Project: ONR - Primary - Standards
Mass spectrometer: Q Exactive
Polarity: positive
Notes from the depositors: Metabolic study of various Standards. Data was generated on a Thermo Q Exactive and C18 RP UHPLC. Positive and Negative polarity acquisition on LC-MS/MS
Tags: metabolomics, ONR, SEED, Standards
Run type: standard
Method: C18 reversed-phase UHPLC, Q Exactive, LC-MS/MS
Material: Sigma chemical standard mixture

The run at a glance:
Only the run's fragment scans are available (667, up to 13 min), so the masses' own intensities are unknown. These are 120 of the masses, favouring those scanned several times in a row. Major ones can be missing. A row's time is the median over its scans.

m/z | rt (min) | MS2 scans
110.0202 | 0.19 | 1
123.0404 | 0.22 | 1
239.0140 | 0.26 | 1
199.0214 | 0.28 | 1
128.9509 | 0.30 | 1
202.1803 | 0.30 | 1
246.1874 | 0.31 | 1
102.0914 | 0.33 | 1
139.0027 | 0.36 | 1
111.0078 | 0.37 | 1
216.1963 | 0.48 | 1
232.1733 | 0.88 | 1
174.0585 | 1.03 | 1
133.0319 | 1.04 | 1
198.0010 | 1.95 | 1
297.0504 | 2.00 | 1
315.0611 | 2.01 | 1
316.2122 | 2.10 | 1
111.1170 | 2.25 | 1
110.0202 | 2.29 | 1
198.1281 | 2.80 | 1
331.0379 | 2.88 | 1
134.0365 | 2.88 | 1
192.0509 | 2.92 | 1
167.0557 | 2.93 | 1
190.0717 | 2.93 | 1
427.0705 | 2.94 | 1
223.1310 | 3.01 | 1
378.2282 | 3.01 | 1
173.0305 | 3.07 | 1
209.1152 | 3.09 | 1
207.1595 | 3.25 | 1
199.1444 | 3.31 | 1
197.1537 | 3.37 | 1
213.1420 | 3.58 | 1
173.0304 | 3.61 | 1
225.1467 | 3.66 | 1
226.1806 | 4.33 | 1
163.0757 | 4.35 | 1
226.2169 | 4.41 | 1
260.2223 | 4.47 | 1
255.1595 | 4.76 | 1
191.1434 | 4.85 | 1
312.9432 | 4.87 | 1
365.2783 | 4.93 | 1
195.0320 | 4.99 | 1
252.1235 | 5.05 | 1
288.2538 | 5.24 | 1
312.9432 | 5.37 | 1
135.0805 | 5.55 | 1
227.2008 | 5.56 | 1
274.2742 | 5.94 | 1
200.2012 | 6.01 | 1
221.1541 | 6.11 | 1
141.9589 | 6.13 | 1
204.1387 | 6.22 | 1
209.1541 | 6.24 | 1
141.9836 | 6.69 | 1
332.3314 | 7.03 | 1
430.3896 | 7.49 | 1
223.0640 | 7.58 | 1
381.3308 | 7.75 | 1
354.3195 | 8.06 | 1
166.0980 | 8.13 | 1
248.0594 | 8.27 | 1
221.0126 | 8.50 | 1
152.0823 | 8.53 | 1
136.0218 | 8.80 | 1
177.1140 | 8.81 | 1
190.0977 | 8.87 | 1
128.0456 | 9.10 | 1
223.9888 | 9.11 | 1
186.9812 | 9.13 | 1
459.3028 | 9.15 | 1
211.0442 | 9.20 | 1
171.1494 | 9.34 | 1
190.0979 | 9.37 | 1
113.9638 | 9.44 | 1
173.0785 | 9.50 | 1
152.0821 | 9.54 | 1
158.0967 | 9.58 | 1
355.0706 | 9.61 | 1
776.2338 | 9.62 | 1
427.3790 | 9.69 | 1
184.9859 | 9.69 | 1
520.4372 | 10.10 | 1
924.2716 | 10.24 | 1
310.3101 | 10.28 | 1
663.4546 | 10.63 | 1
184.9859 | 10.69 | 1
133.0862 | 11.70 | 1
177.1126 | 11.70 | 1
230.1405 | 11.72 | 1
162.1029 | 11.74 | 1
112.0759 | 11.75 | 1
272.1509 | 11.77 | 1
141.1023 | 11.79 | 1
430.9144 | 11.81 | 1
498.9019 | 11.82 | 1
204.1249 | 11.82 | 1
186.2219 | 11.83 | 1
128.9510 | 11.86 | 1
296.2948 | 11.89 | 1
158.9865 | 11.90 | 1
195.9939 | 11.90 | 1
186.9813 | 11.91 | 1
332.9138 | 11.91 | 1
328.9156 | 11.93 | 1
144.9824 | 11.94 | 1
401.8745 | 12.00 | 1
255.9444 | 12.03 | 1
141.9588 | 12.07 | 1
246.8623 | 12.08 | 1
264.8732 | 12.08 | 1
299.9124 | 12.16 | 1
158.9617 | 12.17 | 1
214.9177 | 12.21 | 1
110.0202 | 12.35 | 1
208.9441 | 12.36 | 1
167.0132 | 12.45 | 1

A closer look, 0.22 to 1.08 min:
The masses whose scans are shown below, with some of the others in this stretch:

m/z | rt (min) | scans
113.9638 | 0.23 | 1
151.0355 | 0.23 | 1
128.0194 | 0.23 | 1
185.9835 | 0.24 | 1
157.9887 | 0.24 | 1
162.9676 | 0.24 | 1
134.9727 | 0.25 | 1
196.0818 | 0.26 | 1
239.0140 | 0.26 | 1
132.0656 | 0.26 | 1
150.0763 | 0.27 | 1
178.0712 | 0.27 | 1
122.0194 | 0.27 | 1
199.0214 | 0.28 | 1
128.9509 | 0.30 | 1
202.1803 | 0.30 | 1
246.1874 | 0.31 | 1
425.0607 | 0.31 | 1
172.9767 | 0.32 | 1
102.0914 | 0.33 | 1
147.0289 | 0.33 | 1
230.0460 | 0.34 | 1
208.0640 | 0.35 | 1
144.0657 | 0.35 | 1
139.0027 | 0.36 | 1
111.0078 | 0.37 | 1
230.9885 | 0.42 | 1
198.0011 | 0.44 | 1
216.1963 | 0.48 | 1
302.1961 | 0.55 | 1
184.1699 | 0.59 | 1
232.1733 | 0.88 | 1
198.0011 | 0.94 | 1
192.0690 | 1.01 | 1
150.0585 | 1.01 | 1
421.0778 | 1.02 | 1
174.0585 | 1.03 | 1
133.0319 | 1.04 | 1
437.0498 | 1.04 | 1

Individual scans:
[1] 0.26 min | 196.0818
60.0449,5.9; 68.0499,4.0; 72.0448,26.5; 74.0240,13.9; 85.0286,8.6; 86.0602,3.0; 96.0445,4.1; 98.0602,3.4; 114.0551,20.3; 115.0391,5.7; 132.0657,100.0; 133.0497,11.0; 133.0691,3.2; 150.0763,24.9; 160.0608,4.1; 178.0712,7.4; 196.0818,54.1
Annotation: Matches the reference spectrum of Glucosaminate. Formula C6H13NO6, ion [M+H]+, structure NC(C(=O)O)C(O)C(O)C(O)CO. Belongs to Organic acids and derivatives > Carboxylic acids and derivatives.
Annotated peaks: 196.0818 = C6H14NO6+ (precursor); 178.0712 = C6H12NO5+ loss of H2O; 160.0608 = C6H10NO4+ loss of 2 H2O; 150.0763 = C5H12NO4+ loss of CH2O2; 133.0497 = C5H9O4+ loss of CH5NO2; 132.0657 = C5H10NO3+ loss of CH2O2 + H2O; 115.0391 = C5H7O3+; 114.0551 = C5H8NO2+; 98.0602 = C5H8NO+; 96.0445 = C5H6NO+; 86.0602 = C4H8NO+; 85.0286 = C4H5O2+; 74.0240 = C2H4NO2+; 72.0448 = C3H6NO+; 68.0499 = C4H6N+; 60.0449 = C2H6NO+

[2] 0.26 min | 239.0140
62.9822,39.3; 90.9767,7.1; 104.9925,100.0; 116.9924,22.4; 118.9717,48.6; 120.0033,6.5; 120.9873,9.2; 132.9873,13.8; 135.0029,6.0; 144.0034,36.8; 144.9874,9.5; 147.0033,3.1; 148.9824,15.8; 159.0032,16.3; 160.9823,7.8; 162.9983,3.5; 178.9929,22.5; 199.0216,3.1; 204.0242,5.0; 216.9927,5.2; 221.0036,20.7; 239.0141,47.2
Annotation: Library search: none. No formula scored well. Precursor loses H2O to 221.0036, C2H4O2 to 178.9929, C6H8O6 to 62.9822.

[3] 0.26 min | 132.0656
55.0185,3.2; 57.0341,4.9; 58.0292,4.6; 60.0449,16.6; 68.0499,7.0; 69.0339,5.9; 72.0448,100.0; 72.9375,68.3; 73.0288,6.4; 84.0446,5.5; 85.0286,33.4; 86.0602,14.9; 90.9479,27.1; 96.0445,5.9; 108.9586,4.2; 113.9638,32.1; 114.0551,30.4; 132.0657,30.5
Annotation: Composition C5H10NO3+; not identified further. May be an in-source fragment.
Annotated peaks: 132.0657 = C5H10NO3+ (precursor); 114.0551 = C5H8NO2+ loss of H2O; 96.0445 = C5H6NO+ loss of 2 H2O; 86.0602 = C4H8NO+ loss of CH2O2; 85.0286 = C4H5O2+ loss of CH5NO; 84.0446 = C4H6NO+ loss of CH4O2; 73.0288 = C3H5O2+ loss of C2H5NO; 72.0448 = C3H6NO+ loss of C2H4O2; 69.0339 = C4H5O+ loss of CH5NO2; 68.0499 = C4H6N+ loss of CH2O2 + H2O; 60.0449 = C2H6NO+ loss of C3H4O2; 58.0292 = C2H4NO+ loss of C3H6O2; 57.0341 = C3H5O+ loss of C2H5NO2

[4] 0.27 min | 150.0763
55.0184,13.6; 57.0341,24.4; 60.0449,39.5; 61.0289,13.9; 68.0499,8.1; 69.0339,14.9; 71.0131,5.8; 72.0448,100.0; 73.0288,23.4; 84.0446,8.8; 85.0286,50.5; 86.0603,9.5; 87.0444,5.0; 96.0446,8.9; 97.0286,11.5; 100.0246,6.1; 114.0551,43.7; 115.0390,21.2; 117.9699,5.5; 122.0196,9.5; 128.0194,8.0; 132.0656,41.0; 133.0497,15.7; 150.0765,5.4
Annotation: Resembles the [M+H-H2O]+ spectrum of Glucosamine (NC1C(O)OC(CO)C(O)C1O, m/z 162.0761); the precursor differs by -C. Ion formula C5H12NO4+. Treat the relationship as a lead only.
Annotated peaks: 150.0765 = C5H12NO4+ (precursor); 133.0497 = C5H9O4+ loss of NH3; 132.0656 = C5H10NO3+ loss of H2O; 115.0390 = C5H7O3+ loss of H2O + NH3; 114.0551 = C5H8NO2+ loss of 2 H2O; 97.0286 = C5H5O2+ loss of 2 H2O + NH3; 96.0446 = C5H6NO+ loss of 3 H2O; 87.0444 = C4H7O2+ loss of CH5NO2; 86.0603 = C4H8NO+ loss of CH2O2 + H2O; 85.0286 = C4H5O2+; 84.0446 = C4H6NO+; 73.0288 = C3H5O2+ loss of C2H7NO2; 72.0448 = C3H6NO+ loss of C2H6O3; 69.0339 = C4H5O+; 68.0499 = C4H6N+; 61.0289 = C2H5O2+ loss of C3H7NO2; 60.0449 = C2H6NO+ loss of C3H6O3; 57.0341 = C3H5O+ loss of C2H7NO3; 55.0184 = C3H3O+

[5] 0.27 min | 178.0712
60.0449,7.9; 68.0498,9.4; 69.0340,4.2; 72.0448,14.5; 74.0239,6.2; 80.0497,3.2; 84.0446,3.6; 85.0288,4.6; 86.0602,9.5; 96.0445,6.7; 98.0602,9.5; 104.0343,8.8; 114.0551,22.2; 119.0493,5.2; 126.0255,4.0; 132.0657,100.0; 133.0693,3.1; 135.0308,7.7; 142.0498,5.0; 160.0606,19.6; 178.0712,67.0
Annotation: Comes out with scan 1, and the two masses fit one molecule, C6H13NO6, as [M+H]+ there and [M+H-H2O]+ here. That would make the ion C6H12NO5+.
Annotated peaks: 178.0712 = C6H12NO5+ (precursor); 160.0606 = C6H10NO4+ loss of H2O; 142.0498 = C6H8NO3+ loss of 2 H2O; 132.0657 = C5H10NO3+ loss of CH2O2; 114.0551 = C5H8NO2+ loss of CH2O2 + H2O; 104.0343 = C3H6NO3+ loss of C3H6O2; 98.0602 = C5H8NO+ loss of CH4O4; 96.0445 = C5H6NO+; 86.0602 = C4H8NO+ loss of C2H4O4; 85.0288 = C4H5O2+ loss of C2H7NO3; 74.0239 = C2H4NO2+; 72.0448 = C3H6NO+; 69.0340 = C4H5O+; 68.0498 = C4H6N+; 60.0449 = C2H6NO+

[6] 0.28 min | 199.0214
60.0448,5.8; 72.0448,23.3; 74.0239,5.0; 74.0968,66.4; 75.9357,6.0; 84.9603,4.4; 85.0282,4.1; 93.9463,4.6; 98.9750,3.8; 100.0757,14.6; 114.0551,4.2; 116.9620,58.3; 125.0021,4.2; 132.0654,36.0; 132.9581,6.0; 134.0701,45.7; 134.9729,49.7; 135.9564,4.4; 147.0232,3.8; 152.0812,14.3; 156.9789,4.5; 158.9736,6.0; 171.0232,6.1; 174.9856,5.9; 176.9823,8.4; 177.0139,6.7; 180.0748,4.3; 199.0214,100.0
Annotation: Ion formula probably C6H8NaO6+. This spectrum alone may not be enough to confirm it. Some main peaks are unassigned, so the spectrum may be mixed.

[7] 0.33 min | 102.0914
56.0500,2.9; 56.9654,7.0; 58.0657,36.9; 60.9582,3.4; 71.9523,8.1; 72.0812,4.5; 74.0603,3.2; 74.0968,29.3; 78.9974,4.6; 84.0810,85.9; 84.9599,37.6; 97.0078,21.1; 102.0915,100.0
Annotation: Composition C5H12NO+; not identified further. May be an in-source fragment.
Annotated peaks: 102.0915 = C5H12NO+ (precursor); 84.0810 = C5H10N+ loss of H2O; 74.0968 = C4H12N+ loss of CO; 72.0812 = C4H10N+ loss of CH2O; 58.0657 = C3H8N+ loss of C2H4O

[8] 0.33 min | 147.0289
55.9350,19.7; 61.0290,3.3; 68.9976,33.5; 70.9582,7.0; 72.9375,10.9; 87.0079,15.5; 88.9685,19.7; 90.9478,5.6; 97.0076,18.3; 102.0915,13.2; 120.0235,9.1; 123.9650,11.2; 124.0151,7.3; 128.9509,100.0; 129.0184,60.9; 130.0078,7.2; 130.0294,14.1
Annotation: Ion formula probably C5H7O5+. This ion alone may not settle the call. Some main peaks are unassigned, so the spectrum may be mixed.

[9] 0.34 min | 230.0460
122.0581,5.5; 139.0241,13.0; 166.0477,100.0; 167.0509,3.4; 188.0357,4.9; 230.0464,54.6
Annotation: Ion formula probably C7H13NNaO4S+. Class: Carboxylic acids and derivatives.
Annotated peaks: 230.0464 = C7H13NNaO4S+ (precursor); 188.0357 = C5H11NNaO3S+ loss of C2H2O; 166.0477 = C6H9NNaO3+ loss of CH4OS; 122.0581 = C5H9NNaO+

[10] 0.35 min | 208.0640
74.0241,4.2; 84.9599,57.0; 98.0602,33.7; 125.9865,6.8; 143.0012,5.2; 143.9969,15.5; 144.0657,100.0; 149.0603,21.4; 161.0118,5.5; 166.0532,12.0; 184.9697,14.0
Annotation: Composition C7H14NO4S+; not identified further. This ion alone may not settle the call.
Annotated peaks: 166.0532 = C5H12NO3S+ loss of C2H2O; 144.0657 = C6H10NO3+ loss of CH4OS; 125.9865 = CH4NO4S+ loss of C6H10; 98.0602 = C5H8NO+; 74.0241 = C2H4NO2+

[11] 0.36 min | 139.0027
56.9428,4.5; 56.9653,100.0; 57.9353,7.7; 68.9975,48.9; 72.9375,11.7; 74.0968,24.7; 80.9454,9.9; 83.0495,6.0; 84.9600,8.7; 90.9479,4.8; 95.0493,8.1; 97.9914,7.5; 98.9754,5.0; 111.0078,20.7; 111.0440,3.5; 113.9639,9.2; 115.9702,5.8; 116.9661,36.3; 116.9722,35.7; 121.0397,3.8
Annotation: Ion formula probably C6H3O4+. Some main peaks are unassigned, so the spectrum may be mixed.

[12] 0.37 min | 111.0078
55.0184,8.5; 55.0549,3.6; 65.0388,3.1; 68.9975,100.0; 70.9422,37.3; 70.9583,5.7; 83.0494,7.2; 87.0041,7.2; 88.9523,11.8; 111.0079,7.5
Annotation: Ion formula probably C5H3O3+.
Chance of each structure: Acetonedicarboxylic acid, O=C(O)CC(=O)CC(=O)O as [M+H-2H2O]+, p=0.25; 4,5-dihydroxypyran-2-one, O=c1cc(O)c(O)co1 as [M+H-H2O]+, p=0.04; not listed, p=0.71
Annotated peaks: 111.0079 = C5H3O3+ (precursor); 68.9975 = C3HO2+ loss of C2H2O; 55.0184 = C3H3O+ loss of C2O2

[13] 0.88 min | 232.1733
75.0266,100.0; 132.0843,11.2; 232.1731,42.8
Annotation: Ion C12H26NOS+, likely [M+H]+ of C12H25NOS; structure open.
Chance of each structure for C12H25NOS [M+H]+: CSCCN1C(C)(C)CC(O)CC1(C)C (in silico), p=0.15; not listed, p=0.85
Annotated peaks: 232.1731 = C12H26NOS+ (precursor); 132.0843 = C6H14NS+; 75.0266 = C3H7S+

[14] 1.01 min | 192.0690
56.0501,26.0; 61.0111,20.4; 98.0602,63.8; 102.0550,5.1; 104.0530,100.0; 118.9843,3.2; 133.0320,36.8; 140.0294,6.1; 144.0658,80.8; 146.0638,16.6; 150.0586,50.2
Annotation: N-acetyl-dl-methionine, C7H13NO3S, [M+H]+, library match (level 2). SMILES CSCCC(NC(C)=O)C(=O)O Alternative with the same formula: CCCC(=O)NC(CS)C(=O)O. Class: Organic acids and derivatives / Carboxylic acids and derivatives.
Annotated peaks: 150.0586 = C5H12NO2S+ loss of C2H2O; 146.0638 = C6H12NOS+ loss of CH2O2; 144.0658 = C6H10NO3+ loss of CH4S; 133.0320 = C5H9O2S+ loss of C2H5NO; 104.0530 = C4H10NS+ loss of C3H4O3; 102.0550 = C4H8NO2+ loss of C3H6OS; 98.0602 = C5H8NO+ loss of C2H6O2S; 61.0111 = C2H5S+; 56.0501 = C3H6N+

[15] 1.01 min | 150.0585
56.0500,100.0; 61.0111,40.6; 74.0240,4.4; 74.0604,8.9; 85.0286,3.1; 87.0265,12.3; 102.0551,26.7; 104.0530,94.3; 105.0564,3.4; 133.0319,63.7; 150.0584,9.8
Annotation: Level 2: Methionine | C5H11NO2S | [M+H]+ | CSCCC(N)C(=O)O. Compound class: Organic acids and derivatives > Carboxylic acids and derivatives.
Annotated peaks: 150.0584 = C5H12NO2S+ (precursor); 133.0319 = C5H9O2S+ loss of NH3; 104.0530 = C4H10NS+ loss of CH2O2; 102.0551 = C4H8NO2+ loss of CH4S; 87.0265 = C4H7S+ loss of CH5NO2; 85.0286 = C4H5O2+; 74.0604 = C3H8NO+ loss of C2H4OS; 74.0240 = C2H4NO2+ loss of C3H8S; 61.0111 = C2H5S+ loss of C3H7NO2; 56.0500 = C3H6N+ loss of C2H6O2S

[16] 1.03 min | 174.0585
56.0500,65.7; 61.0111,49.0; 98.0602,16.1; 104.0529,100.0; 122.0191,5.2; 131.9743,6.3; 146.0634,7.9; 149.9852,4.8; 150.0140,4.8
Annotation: Comes out with scan 14, and together they fit one molecule, C7H13NO3S, as [M+H]+ there and [M+H-H2O]+ here. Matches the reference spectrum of N-acetyl-dl-methionine. Formula C7H13NO3S, ion [M+H-H2O]+, structure CSCCC(NC(C)=O)C(=O)O. Class: Organic acids and derivatives / Carboxylic acids and derivatives.
Annotated peaks: 146.0634 = C6H12NOS+ loss of CO; 104.0529 = C4H10NS+ loss of C3H2O2; 98.0602 = C5H8NO+ loss of C2H4OS; 61.0111 = C2H5S+; 56.0500 = C3H6N+

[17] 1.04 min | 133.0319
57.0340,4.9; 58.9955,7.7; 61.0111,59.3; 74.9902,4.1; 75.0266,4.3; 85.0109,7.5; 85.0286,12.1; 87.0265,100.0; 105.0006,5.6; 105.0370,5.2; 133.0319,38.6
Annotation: Comes out with scan 15, and the two masses fit one molecule, C5H11NO2S, as [M+H]+ there and [M+H-NH3]+ here. That would make the ion C5H9O2S+.
Annotated peaks: 133.0319 = C5H9O2S+ (precursor); 105.0370 = C4H9OS+ loss of CO; 105.0006 = C3H5O2S+ loss of C2H4; 87.0265 = C4H7S+ loss of CH2O2; 85.0286 = C4H5O2+ loss of CH4S; 85.0109 = C4H5S+ loss of CH4O2; 75.0266 = C3H7S+ loss of C2H2O2; 74.9902 = C2H3OS+ loss of C3H6O; 61.0111 = C2H5S+ loss of C3H4O2; 58.9955 = C2H3S+ loss of C3H6O2; 57.0340 = C3H5O+ loss of C2H4OS

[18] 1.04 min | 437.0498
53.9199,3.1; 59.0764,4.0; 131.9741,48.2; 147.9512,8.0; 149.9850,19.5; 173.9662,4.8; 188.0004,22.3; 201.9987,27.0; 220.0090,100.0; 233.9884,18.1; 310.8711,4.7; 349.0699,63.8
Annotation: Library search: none. Formula candidates: C12H20N2NaO10P2+, score 0.15.

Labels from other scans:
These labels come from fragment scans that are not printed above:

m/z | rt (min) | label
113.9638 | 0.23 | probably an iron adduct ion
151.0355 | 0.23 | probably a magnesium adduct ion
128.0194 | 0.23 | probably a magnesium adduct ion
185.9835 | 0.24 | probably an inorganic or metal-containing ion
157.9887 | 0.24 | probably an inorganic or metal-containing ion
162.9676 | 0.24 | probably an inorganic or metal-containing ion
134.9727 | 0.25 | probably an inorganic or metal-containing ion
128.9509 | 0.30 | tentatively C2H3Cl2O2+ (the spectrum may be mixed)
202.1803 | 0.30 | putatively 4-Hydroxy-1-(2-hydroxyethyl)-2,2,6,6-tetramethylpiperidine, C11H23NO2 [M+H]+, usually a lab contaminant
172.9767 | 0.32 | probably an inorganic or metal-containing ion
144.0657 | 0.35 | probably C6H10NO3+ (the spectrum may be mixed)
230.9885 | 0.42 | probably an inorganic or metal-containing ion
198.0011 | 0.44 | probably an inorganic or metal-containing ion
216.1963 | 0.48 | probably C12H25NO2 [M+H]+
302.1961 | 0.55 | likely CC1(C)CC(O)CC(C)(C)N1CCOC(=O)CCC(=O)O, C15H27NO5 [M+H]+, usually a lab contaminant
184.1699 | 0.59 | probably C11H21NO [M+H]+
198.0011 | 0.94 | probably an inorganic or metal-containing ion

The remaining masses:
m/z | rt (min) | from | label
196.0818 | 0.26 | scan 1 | putatively Glucosaminate, C6H13NO6 [M+H]+
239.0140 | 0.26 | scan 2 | not assigned
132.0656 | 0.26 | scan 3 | C5H10NO3+
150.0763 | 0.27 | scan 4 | C5H12NO4+
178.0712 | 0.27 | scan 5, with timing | probably [M+H-H2O]+ of the molecule that gives 196.0818 (putatively Glucosaminate)
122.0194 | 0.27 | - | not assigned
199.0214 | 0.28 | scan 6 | tentatively C6H8NaO6+ (the spectrum may be mixed)
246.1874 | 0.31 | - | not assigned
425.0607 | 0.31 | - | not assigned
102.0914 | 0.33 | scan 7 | C5H12NO+
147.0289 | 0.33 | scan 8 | tentatively C5H7O5+ (the spectrum may be mixed)
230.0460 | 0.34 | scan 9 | tentatively C7H13NNaO4S+
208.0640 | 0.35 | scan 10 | probably C7H14NO4S+
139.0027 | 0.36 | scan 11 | tentatively C6H3O4+ (the spectrum may be mixed)
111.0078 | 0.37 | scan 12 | tentatively C5H3O3+
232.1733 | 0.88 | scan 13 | probably C12H25NOS [M+H]+
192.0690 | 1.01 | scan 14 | putatively N-acetyl-dl-methionine or an isomer, C7H13NO3S [M+H]+
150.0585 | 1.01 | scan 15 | putatively Methionine, C5H11NO2S [M+H]+
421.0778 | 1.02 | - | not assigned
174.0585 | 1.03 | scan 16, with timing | probably [M+H-H2O]+ of the molecule that gives 192.0690 (putatively N-acetyl-dl-methionine or an isomer)
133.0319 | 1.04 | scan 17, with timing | probably [M+H-NH3]+ of the molecule that gives 150.0585 (putatively Methionine)
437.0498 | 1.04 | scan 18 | not assigned

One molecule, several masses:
- At 0.26 min, 2 masses probably come from one molecule, putatively Glucosaminate (C6H13NO6): 196.0818 [M+H]+ and 178.0712 [M+H-H2O]+.
- At 1.01 min, 2 masses probably come from one molecule, putatively N-acetyl-dl-methionine or an isomer (C7H13NO3S): 192.0690 [M+H]+ and 174.0585 [M+H-H2O]+.
- At 1.01 min, 2 masses probably come from one molecule, putatively Methionine (C5H11NO2S): 150.0585 [M+H]+ and 133.0319 [M+H-NH3]+.